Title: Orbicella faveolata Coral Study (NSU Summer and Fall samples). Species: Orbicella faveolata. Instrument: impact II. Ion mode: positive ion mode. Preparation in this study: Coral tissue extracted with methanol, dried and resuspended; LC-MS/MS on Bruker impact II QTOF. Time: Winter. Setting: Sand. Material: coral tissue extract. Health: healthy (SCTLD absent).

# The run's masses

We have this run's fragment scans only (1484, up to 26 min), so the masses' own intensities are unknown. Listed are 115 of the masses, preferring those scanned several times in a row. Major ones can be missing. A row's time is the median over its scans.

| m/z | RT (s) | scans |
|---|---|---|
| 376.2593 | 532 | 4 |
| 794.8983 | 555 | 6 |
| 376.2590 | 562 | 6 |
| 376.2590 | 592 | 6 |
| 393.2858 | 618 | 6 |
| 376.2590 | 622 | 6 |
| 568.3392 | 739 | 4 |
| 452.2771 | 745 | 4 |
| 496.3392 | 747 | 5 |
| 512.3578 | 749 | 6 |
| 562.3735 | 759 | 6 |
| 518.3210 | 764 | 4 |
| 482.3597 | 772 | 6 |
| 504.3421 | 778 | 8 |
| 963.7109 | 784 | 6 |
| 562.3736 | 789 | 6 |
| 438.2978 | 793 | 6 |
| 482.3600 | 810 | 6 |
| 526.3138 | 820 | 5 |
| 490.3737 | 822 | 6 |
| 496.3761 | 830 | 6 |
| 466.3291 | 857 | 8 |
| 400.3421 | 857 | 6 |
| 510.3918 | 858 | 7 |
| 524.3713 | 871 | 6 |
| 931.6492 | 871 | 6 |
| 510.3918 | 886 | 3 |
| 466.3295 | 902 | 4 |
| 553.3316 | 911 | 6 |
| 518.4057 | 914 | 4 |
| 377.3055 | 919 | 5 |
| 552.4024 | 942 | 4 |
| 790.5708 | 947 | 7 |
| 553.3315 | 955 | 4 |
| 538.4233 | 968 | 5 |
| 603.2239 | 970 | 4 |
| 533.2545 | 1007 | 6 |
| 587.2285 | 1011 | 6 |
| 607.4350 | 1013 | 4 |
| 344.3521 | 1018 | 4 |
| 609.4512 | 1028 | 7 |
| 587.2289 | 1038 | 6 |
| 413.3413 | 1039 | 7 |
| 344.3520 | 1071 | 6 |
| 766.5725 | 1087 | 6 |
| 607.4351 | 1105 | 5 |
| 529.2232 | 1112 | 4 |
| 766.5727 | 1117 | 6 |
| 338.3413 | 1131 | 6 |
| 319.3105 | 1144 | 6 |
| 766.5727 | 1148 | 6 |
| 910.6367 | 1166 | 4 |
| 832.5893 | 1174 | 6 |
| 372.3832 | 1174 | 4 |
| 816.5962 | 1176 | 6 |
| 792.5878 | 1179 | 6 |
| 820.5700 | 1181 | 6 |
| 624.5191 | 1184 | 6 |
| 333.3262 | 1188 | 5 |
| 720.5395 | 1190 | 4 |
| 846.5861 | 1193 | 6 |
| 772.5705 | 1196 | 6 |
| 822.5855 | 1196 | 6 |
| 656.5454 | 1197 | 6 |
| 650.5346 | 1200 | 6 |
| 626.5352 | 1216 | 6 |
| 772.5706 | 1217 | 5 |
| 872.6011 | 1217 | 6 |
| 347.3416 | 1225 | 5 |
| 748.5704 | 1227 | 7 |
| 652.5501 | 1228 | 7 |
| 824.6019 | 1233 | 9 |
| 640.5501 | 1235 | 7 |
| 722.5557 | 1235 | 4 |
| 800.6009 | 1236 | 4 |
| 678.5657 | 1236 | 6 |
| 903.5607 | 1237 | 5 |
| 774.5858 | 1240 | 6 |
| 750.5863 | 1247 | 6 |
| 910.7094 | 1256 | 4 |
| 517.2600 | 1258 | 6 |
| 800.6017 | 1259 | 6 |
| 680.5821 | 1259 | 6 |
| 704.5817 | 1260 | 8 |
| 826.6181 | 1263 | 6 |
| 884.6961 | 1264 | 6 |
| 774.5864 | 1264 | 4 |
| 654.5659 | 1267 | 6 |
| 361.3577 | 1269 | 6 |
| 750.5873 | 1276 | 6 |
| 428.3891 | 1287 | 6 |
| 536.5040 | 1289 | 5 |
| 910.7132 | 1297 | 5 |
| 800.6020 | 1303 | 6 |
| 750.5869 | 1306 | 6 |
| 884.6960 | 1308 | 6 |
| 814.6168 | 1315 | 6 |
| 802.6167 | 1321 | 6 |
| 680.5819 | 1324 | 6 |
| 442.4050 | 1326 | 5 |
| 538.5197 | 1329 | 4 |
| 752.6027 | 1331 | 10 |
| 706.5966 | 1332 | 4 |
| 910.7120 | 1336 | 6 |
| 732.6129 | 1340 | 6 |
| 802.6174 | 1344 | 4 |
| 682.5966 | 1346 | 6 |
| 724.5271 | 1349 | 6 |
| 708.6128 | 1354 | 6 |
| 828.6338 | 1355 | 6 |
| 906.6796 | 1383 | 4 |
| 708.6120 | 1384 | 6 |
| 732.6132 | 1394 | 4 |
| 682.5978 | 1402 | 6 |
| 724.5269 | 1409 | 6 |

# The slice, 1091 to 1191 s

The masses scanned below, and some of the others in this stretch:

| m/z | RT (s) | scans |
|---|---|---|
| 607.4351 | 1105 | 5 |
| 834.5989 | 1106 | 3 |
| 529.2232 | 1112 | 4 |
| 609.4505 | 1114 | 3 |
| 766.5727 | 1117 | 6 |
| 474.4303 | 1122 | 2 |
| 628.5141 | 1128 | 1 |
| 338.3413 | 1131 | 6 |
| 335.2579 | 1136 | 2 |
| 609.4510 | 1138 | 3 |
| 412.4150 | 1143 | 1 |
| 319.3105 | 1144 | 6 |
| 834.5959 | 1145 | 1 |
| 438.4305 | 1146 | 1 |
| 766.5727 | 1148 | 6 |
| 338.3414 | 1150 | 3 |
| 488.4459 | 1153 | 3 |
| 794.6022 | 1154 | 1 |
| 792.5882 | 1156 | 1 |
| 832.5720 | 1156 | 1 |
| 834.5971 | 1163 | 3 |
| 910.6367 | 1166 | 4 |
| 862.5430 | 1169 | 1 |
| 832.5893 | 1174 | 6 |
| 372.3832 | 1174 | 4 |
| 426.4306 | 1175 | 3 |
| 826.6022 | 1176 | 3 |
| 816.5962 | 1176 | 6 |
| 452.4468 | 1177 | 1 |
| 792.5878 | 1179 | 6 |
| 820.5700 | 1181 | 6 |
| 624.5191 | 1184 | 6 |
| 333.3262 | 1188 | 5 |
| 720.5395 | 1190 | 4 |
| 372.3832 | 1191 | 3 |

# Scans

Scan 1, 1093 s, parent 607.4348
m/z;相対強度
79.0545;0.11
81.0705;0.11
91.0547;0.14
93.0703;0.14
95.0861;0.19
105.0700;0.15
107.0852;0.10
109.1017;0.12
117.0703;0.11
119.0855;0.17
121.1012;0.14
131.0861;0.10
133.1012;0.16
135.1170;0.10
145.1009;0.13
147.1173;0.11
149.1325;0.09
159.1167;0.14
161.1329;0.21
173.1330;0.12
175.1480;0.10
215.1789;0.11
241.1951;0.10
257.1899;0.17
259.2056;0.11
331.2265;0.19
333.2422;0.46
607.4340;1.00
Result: Ion formula probably C39H59O5+.

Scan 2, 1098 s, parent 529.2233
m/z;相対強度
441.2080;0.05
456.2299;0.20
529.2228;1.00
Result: Ion C33H29N4O3+, likely [M+H]+ of C33H28N4O3; structure open. A better scan would help confirm this. Confidence 0.75.
Possible structures for C33H28N4O3 [M+H]+ (probability): Cc1cc(C)c(-c2c3nc(cc4nc(cc5[nH]c(c6c7[nH]c2cc7C(=O)OC6=O)CC5(C)C)C=C4)C=C3)c(C)c1 (0.21); something else (0.79)

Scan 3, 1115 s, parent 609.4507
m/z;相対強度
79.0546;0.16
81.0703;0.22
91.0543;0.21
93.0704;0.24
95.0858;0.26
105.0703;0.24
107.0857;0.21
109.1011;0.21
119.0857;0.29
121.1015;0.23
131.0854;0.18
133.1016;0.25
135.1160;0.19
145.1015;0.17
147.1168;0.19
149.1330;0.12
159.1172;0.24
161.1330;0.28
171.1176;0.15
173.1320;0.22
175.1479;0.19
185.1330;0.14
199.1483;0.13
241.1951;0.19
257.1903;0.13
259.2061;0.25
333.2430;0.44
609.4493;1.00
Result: Ion formula probably C39H61O5+.

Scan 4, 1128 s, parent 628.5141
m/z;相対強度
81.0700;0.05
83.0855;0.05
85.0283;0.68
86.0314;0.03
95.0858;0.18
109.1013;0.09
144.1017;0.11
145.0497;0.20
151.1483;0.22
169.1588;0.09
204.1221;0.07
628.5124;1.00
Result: Precursor ion composition C36H70NO7+; no structure assigned.

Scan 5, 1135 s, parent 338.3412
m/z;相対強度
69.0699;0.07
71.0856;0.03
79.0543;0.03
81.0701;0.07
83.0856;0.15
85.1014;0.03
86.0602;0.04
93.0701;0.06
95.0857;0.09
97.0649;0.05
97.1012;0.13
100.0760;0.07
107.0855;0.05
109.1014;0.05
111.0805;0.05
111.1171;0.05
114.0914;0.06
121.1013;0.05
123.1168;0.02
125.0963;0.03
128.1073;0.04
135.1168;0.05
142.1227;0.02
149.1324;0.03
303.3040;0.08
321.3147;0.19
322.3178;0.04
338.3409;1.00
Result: Neutral losses: NH3 to 321.3147, H2O + NH3 to 303.3040. Ion C22H44NO+, likely [M+H]+ of C22H43NO; structure open. Confidence 0.96. Likely class: Fatty Acyls.

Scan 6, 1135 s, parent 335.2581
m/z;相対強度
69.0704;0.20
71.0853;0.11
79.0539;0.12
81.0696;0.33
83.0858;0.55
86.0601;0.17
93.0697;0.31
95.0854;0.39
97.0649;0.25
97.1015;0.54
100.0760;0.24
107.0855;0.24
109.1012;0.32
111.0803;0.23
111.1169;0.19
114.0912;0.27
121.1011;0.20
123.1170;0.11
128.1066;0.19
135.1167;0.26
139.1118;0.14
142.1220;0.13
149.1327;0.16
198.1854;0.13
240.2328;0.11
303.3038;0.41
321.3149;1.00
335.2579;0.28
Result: By mass alone: 109.1012 C8H13+, 97.1015 C7H13+, 95.0854 C7H11+, 83.0858 C6H11+, 81.0696 C6H9+.

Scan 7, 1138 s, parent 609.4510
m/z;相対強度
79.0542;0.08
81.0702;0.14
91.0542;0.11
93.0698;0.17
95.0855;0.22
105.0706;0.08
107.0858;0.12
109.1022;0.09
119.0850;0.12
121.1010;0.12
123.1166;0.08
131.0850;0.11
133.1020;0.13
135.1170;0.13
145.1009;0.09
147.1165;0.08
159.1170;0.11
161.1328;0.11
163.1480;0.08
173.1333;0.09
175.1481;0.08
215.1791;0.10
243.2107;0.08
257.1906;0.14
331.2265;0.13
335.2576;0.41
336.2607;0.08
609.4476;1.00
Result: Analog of DG 36:6; mass difference -4.0313, -H4. Ion C39H61O5+, neutral C39H60O5. Treat the relationship as a lead only.

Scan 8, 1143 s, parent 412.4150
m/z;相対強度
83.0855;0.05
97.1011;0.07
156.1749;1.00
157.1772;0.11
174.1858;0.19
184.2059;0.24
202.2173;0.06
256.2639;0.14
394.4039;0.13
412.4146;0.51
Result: Ion C26H54NO2+, likely [M+H]+ of C26H53NO2; structure open. Confidence 0.83.

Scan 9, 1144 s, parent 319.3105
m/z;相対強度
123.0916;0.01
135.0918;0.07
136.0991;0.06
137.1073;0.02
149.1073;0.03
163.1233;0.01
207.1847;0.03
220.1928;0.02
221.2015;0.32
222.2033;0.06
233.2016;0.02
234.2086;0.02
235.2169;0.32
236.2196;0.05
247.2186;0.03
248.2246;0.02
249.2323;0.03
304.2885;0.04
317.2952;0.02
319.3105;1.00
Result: Ion formula probably C21H39N2+. Confidence 0.71.

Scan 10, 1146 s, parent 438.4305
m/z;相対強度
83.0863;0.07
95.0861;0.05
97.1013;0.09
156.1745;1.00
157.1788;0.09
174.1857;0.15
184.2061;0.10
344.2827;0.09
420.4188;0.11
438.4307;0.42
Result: The ion is C28H56NO2+. Confidence 0.98.

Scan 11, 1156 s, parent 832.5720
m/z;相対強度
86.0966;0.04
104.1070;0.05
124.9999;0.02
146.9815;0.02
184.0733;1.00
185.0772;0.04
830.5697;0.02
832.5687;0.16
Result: Ion formula probably C44H83NO11P+. Confidence 0.72. Likely class: Glycerophospholipids.

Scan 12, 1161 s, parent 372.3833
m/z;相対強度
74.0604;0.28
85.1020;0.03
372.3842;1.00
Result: Ion C23H50NO2+, likely [M+H]+ of C23H49NO2; structure open. Confidence 0.99.

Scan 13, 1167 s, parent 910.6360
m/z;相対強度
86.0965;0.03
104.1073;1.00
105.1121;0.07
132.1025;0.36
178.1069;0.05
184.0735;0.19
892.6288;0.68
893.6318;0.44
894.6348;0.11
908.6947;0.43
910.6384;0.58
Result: Neutral losses: H2O to 892.6288. By mass alone: 132.1025 C6H14NO2+, 104.1073 C5H14NO+. Often a marker: 104.1073 (choline); isomers are possible.

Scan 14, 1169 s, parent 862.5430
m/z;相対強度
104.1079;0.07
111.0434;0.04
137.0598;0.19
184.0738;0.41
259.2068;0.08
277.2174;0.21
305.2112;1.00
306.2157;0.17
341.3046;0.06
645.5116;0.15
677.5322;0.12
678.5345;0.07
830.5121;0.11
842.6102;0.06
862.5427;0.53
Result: Ion formula probably C44H81NO13P+. Confidence 0.52.
Possible structures for C44H80NO13P [M+H]+ (probability): CCCCCCCCCCCCCCCCCC(=O)OCC(COP(=O)(O)OCC(N)C(=O)O)OC(=O)CCCCCCC1C(O)CC(=O)C1C=CC(O)CCCCC (0.07); CCCCCCCCCCCCCCCCCC(=O)OC(COC(=O)CCCCCCC1C(=O)CC(O)C1C=CC(O)CCCCC)COP(=O)(O)OCC(N)C(=O)O (0.05); something else (0.88)

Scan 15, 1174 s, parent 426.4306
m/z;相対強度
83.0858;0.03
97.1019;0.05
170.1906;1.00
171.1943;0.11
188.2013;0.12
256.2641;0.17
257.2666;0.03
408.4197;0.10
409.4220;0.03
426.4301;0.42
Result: Ion C27H56NO2+, likely [M+H]+ of C27H55NO2; structure open. Confidence 0.72.

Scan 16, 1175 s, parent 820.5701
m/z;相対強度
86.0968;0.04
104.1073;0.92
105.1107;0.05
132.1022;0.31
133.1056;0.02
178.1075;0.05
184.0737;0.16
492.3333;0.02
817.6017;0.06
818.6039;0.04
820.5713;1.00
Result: Ion formula probably C50H78NO8+.

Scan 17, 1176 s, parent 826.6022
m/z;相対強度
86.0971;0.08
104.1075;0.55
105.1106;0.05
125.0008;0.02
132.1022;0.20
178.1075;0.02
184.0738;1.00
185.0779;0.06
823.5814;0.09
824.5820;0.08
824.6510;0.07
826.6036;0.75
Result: By mass alone: 132.1022 C6H14NO2+, 104.1075 C5H14NO+, 86.0971 C5H12N+. Often a marker: 104.1075 (choline); isomers are possible.

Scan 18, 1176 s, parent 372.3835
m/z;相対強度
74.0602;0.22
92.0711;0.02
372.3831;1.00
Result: Ion C23H50NO2+, likely [M+H]+ of C23H49NO2; structure open. Confidence 0.99.

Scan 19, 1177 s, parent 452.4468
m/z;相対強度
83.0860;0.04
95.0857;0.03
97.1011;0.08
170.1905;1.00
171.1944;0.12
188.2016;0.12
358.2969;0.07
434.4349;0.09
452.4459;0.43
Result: Ion formula probably C29H58NO2+. Confidence 0.73.

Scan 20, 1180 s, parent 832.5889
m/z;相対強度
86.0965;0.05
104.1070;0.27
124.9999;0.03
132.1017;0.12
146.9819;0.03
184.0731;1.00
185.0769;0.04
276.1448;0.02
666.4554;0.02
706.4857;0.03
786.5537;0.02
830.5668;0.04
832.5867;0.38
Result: Ion C48H83NO8P+, likely [M+H]+ of C48H82NO8P; structure open. Confidence 0.80. Likely class: Glycerophospholipids. A better scan would help confirm this.

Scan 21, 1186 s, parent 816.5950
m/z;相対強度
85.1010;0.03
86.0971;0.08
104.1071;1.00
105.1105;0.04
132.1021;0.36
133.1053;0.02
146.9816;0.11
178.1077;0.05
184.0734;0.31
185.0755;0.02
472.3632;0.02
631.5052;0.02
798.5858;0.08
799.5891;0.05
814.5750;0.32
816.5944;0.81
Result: By mass alone: 132.1021 C6H14NO2+, 104.1071 C5H14NO+, 86.0971 C5H12N+. Often a marker: 104.1071 (choline); isomers are possible.

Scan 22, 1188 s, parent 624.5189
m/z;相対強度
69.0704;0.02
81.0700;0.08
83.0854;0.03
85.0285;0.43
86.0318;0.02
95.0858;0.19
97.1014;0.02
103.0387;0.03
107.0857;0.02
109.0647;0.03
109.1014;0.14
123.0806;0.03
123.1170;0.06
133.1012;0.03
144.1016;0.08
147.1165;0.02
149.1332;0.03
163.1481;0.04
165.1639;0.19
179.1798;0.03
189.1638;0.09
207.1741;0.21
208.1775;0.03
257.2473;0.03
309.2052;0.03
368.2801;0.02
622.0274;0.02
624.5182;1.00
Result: By mass alone: 165.1639 C12H21+, 109.1014 C8H13+, 95.0858 C7H11+, 85.0285 C4H5O2+, 81.0700 C6H9+. Tentative formulas, best first: C37H70NO6+, score 0.88.

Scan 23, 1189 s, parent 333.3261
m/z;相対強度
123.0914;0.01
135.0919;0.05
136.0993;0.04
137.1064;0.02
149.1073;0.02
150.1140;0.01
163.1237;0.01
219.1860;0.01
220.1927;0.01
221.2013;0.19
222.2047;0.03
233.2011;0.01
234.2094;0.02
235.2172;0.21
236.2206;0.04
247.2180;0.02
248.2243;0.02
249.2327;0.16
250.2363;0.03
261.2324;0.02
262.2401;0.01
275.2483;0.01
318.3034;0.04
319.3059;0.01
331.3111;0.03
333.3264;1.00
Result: Ion C22H41N2+, likely [M+H]+ of C22H40N2; structure open. Confidence 0.78.
Possible structures for C22H40N2 [M+H]+ (probability): 2,3-dimethyl-5,6-dioctylpyrazine, CCCCCCCCc1nc(C)c(C)nc1CCCCCCCC (0.21); 2,5-dimethyl-3,6-dioctylpyrazine, CCCCCCCCc1nc(C)c(CCCCCCCC)nc1C (0.14); 2,6-dimethyl-3,5-dioctylpyrazine, CCCCCCCCc1nc(CCCCCCCC)c(C)nc1C (0.09); 2,5-dimethyl-4,6-dioctylpyrimidine, CCCCCCCCc1nc(C)nc(CCCCCCCC)c1C (0.06); 2-ethyl-4,6-dioctylpyrimidine, CCCCCCCCc1cc(CCCCCCCC)nc(CC)n1 (0.03); something else (0.47)

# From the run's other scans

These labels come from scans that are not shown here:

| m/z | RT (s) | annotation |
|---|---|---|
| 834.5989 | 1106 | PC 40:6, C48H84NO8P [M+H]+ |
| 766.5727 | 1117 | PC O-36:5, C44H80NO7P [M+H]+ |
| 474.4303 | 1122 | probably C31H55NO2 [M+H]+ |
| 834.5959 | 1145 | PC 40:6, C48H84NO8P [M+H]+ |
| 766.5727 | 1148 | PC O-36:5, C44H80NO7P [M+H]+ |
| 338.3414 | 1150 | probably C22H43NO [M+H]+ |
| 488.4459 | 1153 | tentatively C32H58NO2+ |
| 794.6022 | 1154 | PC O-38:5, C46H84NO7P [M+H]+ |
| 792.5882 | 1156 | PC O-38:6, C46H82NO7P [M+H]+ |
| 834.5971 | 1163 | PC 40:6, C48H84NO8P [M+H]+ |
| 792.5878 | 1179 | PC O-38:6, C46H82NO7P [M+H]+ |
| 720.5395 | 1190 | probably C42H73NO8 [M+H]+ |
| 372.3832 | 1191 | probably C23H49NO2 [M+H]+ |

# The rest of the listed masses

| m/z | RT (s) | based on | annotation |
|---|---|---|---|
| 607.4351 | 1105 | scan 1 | tentatively C39H59O5+ |
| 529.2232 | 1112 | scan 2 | probably C33H28N4O3 [M+H]+ |
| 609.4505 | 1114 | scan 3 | tentatively C39H61O5+ |
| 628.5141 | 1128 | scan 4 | C36H70NO7+ |
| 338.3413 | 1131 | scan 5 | probably C22H43NO [M+H]+ |
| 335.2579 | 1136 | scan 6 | unlabelled |
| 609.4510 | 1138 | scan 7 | C39H61O5+ |
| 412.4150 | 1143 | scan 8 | probably C26H53NO2 [M+H]+ |
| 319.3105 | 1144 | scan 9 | tentatively C21H39N2+ |
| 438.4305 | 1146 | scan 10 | C28H56NO2+ |
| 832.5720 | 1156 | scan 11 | tentatively C44H83NO11P+ |
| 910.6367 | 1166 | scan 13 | unlabelled |
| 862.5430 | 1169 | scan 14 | tentatively C44H81NO13P+ |
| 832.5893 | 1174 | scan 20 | probably C48H82NO8P [M+H]+ |
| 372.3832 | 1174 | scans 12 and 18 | probably C23H49NO2 [M+H]+ |
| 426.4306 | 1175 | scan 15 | probably C27H55NO2 [M+H]+ |
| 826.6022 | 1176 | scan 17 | unlabelled |
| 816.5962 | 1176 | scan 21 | unlabelled |
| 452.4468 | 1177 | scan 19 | tentatively C29H58NO2+ |
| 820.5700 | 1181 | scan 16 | tentatively C50H78NO8+ |
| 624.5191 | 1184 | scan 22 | unlabelled |
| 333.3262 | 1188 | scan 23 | probably C22H40N2 [M+H]+ |